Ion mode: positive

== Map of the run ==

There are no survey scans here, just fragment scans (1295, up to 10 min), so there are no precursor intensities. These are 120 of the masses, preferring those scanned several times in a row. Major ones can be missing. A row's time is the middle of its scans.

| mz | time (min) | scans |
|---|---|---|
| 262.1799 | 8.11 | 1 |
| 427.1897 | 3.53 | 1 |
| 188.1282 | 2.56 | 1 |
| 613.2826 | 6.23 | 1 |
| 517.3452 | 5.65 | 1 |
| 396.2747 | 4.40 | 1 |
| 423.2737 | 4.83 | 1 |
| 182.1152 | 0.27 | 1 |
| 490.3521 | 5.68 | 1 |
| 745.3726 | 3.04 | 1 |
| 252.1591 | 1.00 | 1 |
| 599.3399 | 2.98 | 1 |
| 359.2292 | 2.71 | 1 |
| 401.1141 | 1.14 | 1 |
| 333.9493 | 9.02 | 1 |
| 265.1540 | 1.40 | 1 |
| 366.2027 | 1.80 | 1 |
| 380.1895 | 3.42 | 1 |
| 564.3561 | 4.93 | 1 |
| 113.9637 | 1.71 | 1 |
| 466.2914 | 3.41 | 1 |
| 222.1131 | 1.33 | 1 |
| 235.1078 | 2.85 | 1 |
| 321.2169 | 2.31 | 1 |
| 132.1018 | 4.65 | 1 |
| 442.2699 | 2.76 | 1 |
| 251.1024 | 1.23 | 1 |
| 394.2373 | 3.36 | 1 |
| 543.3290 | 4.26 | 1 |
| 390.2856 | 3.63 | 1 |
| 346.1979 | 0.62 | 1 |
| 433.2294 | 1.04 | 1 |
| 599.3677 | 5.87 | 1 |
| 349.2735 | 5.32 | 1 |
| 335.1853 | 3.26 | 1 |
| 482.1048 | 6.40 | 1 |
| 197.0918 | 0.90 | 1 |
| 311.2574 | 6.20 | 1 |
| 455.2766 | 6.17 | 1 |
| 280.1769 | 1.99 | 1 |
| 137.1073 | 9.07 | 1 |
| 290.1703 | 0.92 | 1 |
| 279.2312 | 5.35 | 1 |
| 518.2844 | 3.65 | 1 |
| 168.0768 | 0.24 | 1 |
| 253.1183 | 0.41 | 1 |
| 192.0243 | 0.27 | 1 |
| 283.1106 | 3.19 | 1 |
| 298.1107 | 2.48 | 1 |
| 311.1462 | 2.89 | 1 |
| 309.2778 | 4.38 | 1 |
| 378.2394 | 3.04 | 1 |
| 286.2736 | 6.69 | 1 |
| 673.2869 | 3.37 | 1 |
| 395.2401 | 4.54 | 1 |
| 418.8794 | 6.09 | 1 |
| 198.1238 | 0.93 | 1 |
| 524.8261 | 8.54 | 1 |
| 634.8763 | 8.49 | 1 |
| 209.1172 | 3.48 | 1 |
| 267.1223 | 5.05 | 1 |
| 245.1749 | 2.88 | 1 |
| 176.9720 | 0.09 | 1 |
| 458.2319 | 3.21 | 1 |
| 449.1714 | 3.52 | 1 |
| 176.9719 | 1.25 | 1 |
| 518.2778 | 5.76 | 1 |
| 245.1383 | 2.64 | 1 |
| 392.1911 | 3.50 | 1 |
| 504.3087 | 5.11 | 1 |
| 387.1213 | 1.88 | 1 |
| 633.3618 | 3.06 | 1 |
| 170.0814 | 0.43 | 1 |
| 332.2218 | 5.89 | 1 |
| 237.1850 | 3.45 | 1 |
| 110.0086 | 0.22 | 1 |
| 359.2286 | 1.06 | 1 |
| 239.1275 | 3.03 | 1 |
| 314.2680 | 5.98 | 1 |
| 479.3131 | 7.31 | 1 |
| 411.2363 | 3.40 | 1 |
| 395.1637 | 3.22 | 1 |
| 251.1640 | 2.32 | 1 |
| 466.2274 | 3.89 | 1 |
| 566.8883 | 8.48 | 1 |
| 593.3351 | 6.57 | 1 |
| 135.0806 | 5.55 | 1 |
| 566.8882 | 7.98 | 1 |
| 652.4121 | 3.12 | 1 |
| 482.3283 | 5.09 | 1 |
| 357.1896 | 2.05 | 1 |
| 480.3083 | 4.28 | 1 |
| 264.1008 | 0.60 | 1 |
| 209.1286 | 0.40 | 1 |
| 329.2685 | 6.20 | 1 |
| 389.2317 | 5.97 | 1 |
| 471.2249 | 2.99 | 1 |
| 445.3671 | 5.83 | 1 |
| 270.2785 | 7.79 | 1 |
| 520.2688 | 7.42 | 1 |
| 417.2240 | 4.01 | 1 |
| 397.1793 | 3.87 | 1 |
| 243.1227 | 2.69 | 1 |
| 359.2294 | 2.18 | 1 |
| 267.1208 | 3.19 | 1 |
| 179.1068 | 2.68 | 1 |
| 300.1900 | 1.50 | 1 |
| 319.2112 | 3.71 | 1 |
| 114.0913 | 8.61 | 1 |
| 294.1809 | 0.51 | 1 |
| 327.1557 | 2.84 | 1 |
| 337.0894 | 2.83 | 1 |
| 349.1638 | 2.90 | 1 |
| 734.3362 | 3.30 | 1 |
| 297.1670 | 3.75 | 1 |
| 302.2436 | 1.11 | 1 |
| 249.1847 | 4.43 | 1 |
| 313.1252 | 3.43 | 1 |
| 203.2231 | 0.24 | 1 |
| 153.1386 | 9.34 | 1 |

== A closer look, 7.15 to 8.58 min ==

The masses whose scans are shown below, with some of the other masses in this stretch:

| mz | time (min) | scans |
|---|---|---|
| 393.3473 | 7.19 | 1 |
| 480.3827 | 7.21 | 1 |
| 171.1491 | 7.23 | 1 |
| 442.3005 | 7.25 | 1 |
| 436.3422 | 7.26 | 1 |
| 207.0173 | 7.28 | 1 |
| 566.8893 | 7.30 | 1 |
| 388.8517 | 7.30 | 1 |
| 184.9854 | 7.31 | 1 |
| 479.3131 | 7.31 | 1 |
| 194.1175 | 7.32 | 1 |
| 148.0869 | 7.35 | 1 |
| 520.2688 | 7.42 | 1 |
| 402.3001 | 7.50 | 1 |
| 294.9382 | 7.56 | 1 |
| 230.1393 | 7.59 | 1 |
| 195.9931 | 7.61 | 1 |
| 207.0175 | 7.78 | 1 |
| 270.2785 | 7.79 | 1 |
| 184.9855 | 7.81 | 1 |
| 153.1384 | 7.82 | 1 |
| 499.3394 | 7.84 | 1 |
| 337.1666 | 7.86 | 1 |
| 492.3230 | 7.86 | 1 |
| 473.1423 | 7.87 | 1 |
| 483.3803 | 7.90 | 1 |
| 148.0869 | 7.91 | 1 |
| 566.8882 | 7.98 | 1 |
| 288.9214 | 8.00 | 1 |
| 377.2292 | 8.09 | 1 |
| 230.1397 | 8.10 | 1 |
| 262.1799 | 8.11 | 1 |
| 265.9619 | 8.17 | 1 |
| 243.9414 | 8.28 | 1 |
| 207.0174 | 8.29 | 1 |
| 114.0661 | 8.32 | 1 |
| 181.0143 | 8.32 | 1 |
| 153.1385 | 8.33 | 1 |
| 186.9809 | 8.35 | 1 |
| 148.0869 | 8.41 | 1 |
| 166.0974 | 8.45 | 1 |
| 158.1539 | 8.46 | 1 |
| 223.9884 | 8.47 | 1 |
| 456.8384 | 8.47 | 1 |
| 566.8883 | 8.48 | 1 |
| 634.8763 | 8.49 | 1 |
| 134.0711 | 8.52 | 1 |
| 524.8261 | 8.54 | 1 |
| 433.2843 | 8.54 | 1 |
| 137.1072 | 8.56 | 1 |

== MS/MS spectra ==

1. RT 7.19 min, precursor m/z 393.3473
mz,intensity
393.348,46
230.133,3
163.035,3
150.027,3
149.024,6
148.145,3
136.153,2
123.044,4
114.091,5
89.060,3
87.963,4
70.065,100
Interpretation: Tentative formulas, best first: C24H45N2O2+, score 0.50. Top candidate: [M+H]+ of C24H44N2O2. Assuming C24H45N2O2+: fragment formulas: 114.091 C6H12NO+, 70.065 C4H8N+.

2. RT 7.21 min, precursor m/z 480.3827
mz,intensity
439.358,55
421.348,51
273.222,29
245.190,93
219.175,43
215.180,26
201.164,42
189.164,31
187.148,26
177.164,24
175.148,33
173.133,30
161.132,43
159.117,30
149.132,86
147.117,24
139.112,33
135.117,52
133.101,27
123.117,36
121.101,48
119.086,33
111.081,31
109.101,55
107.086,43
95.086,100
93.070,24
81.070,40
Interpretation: Best ion formula, uncertain: C32H50NO2+.
Peak formulas, by exact mass:
  81.070 C6H9+
  93.070 C7H9+
  95.086 C7H11+
  107.086 C8H11+
  109.101 C8H13+
  111.081 C7H11O+
  119.086 C9H11+
  121.101 C9H13+
  123.117 C9H15+
  133.101 C10H13+
  135.117 C10H15+
  139.112 C9H15O+
  147.117 C11H15+
  149.132 C11H17+
  159.117 C12H15+
  161.132 C12H17+
  173.133 C13H17+
  175.148 C13H19+
  177.164 C13H21+
  187.148 C14H19+
  189.164 C14H21+
  201.164 C15H21+
  215.180 C16H23+
  219.175 C15H23O+
  245.190 C17H25O+
  273.222 C19H29O+
  421.348 C30H45O+ loss of C2H5NO
  439.358 C30H47O2+ loss of C2H3N

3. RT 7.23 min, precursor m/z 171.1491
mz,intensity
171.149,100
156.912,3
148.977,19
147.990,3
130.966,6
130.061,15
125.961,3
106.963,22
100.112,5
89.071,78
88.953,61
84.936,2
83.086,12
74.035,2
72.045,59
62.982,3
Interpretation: Likely formula C9H18N2O ([M+H]+, ion C9H19N2O+).
Peak formulas, by exact mass:
  72.045 C3H6NO+ loss of C6H13N
  83.086 C6H11+ loss of C3H8N2O
  89.071 C3H9N2O+ loss of C6H10
  100.112 C6H14N+ loss of C3H5NO
  171.149 precursor
Ranked candidates for C9H18N2O [M+H]+:
  0.32 3-Cyclohexyl-1,1-dimethylurea, CN(C)C(=O)NC1CCCCC1
  0.04 1-Cyclohexyl-3-ethylurea, CCNC(=O)NC1CCCCC1
  0.64 other

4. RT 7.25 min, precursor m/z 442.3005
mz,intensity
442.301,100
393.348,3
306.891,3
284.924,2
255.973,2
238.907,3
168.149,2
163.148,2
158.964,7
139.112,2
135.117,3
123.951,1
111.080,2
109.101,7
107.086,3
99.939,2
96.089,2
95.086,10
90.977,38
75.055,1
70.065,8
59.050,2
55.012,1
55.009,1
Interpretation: Low-mass fragments fit 163.148 C12H19+, 135.117 C10H15+, 109.101 C8H13+, 107.086 C8H11+, 95.086 C7H11+, 70.065 C4H8N+. Often a marker: 70.065 (proline immonium); isomers are possible.

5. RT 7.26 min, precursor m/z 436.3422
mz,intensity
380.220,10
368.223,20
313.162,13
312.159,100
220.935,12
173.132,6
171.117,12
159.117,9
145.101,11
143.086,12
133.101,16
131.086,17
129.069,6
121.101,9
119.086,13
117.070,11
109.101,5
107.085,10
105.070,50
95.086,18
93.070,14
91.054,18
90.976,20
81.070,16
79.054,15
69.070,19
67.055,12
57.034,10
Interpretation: Composition C26H46NO4+; not identified further.
Peak formulas, by exact mass:
  57.034 C3H5O+
  67.055 C5H7+
  69.070 C5H9+
  79.054 C6H7+
  81.070 C6H9+
  91.054 C7H7+
  93.070 C7H9+
  95.086 C7H11+
  105.070 C8H9+
  107.085 C8H11+
  109.101 C8H13+
  117.070 C9H9+
  119.086 C9H11+
  121.101 C9H13+
  129.069 C10H9+
  131.086 C10H11+
  133.101 C10H13+
  143.086 C11H11+
  145.101 C11H13+
  159.117 C12H15+
  171.117 C13H15+
  173.132 C13H17+

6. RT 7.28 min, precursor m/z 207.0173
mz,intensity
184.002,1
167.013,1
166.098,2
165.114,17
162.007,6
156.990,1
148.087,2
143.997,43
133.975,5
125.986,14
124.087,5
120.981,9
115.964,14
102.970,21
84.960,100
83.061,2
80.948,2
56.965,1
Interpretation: Reads as inorganic or metal-containing ion.

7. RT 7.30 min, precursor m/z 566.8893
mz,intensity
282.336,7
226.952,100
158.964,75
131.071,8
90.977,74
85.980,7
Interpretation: Reads as salt cluster ion.

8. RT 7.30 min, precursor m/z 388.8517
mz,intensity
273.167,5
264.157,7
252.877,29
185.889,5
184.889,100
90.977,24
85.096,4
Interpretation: Reads as inorganic or metal-containing ion.

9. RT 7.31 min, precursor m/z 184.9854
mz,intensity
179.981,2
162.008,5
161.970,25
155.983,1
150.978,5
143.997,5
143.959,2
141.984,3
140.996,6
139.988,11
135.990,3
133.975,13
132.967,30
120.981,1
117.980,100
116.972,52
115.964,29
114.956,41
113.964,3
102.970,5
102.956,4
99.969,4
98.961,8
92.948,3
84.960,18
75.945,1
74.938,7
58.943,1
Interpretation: Reads as inorganic or metal-containing ion.

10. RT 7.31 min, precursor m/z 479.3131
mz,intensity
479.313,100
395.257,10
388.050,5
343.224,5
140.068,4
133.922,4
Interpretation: Best ion formula, uncertain: C29H44NaO4+.
Peak formulas, by exact mass:
  343.224 C20H32NaO3+
  479.313 precursor
Ranked candidates for C29H44O4 [M+Na]+:
  0.10 Callystatin A, CCC(C=CC1CC=CC(=O)O1)=CC(C)CC=CC(C)=CC(C)C(=O)C(C)C(O)C(C)CC
  0.90 other

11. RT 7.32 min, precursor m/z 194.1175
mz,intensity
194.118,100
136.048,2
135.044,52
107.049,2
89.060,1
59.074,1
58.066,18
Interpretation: [M]+ of C11H16NO2; best candidate, uncertain: (4-carboxyphenyl)methyl-trimethylazanium, C[N+](C)(C)Cc1ccc(C(=O)O)cc1.
Peak formulas, by exact mass:
  58.066 C3H8N+
  107.049 C7H7O+ loss of C4H9NO
  135.044 C8H7O2+ loss of C3H9N
  194.118 precursor
Ranked candidates for C11H16NO2 [M]+:
  0.58 (4-carboxyphenyl)methyl-trimethylazanium, C[N+](C)(C)Cc1ccc(C(=O)O)cc1
  0.06 (3-carboxyphenyl)methyl-trimethylazanium, C[N+](C)(C)Cc1cccc(C(=O)O)c1
  0.36 other

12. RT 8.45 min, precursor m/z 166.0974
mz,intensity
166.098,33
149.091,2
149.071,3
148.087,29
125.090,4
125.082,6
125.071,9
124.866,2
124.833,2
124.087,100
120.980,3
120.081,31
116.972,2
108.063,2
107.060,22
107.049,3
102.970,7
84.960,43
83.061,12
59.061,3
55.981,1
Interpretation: Likely formula C8H11N3O ([M+H]+, ion C8H12N3O+).
Peak formulas, by exact mass:
  83.061 C4H7N2+ loss of C4H5NO
  107.060 C6H7N2+ loss of C2H5NO
  124.087 C6H10N3+ loss of C2H2O
  125.071 C6H9N2O+ loss of C2H3N
  148.087 C8H10N3+ loss of H2O
  166.098 precursor

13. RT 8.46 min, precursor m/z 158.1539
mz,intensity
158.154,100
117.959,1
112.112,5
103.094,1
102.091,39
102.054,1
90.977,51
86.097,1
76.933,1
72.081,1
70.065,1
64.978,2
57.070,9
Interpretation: Likely formula C9H19NO ([M+H]+, ion C9H20NO+).

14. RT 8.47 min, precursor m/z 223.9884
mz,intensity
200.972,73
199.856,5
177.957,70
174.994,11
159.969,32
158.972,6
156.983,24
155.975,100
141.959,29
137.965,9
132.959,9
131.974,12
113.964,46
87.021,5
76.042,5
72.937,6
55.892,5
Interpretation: Reads as inorganic or metal-containing ion.

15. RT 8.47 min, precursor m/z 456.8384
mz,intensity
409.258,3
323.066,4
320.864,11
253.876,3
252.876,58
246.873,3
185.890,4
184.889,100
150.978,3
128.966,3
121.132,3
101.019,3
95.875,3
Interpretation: Reads as inorganic or metal-containing ion.

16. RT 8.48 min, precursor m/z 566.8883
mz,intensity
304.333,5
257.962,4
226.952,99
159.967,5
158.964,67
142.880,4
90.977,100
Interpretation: Reads as salt cluster ion.

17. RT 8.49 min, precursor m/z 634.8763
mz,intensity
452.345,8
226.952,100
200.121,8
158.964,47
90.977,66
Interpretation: Reads as salt cluster ion.

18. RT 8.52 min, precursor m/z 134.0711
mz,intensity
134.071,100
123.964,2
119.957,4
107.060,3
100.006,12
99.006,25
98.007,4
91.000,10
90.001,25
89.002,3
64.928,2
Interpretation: Best ion formula, uncertain: C7H8N3+. This spectrum alone may not be enough to confirm it.

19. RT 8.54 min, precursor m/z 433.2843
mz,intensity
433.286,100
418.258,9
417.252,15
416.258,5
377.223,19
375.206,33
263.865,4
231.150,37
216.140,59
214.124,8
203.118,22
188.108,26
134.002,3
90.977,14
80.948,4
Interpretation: Composition C28H37N2O2+; not identified further. Likely class: Quinolines and derivatives.
Peak formulas, by exact mass:
  188.108 C12H14NO+
  203.118 C12H15N2O+
  214.124 C14H16NO+
  231.150 C14H19N2O+
  375.206 C24H27N2O2+ loss of C4H10
  377.223 C24H29N2O2+ loss of C4H8
  416.258 C28H34NO2+ loss of NH3
  417.252 C27H33N2O2+ loss of CH4
  433.286 precursor

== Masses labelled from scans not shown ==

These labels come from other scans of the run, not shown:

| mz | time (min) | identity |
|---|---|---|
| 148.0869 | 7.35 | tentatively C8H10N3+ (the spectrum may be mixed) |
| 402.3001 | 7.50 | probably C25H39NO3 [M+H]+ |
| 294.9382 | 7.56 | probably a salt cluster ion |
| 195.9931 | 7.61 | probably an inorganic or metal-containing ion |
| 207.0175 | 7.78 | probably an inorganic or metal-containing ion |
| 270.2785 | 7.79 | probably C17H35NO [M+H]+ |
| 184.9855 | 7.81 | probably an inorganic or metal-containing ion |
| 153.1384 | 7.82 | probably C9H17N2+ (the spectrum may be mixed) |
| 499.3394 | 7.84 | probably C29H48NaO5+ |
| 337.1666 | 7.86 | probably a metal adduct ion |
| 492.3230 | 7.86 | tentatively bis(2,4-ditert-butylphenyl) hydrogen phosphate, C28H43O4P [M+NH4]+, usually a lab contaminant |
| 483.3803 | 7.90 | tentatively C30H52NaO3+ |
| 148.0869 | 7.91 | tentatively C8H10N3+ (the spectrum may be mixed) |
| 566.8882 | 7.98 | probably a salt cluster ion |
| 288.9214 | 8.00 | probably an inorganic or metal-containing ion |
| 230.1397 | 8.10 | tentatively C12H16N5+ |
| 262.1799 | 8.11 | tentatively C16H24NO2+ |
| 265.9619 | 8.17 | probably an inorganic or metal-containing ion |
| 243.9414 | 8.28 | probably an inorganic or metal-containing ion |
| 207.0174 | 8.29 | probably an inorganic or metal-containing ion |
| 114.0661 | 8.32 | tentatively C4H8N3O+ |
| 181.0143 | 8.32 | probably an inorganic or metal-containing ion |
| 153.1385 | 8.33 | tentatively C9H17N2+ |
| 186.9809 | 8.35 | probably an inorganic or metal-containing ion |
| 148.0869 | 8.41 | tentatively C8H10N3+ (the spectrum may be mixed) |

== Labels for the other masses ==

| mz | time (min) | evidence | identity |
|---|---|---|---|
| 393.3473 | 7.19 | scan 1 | unlabelled |
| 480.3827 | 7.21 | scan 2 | tentatively C32H50NO2+ |
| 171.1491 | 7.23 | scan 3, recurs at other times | probably C9H18N2O [M+H]+ (perhaps background, or a peak's tail) |
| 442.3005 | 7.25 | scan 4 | unlabelled |
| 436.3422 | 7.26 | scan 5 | C26H46NO4+ |
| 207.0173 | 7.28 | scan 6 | probably an inorganic or metal-containing ion |
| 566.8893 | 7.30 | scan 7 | probably a salt cluster ion |
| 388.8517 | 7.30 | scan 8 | probably an inorganic or metal-containing ion |
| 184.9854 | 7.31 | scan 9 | probably an inorganic or metal-containing ion |
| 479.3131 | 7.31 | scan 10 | tentatively C29H44NaO4+ |
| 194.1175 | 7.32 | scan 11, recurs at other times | tentatively (4-carboxyphenyl)methyl-trimethylazanium, C11H16NO2 [M]+, usually a lab contaminant (perhaps background, or a peak's tail) |
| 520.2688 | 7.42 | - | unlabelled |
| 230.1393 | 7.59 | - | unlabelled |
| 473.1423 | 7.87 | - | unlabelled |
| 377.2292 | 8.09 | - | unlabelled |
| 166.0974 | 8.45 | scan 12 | probably C8H11N3O [M+H]+ |
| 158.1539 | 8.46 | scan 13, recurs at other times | probably C9H19NO [M+H]+ (perhaps background, or a peak's tail) |
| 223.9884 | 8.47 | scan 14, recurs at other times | probably an inorganic or metal-containing ion (perhaps background, or a peak's tail) |
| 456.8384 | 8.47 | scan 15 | probably an inorganic or metal-containing ion |
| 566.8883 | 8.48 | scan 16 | probably a salt cluster ion |
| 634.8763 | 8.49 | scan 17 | probably a salt cluster ion |
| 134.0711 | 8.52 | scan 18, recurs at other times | tentatively C7H8N3+ (perhaps background, or a peak's tail) |
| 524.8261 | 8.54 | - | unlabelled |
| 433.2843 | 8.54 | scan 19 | C28H37N2O2+ |
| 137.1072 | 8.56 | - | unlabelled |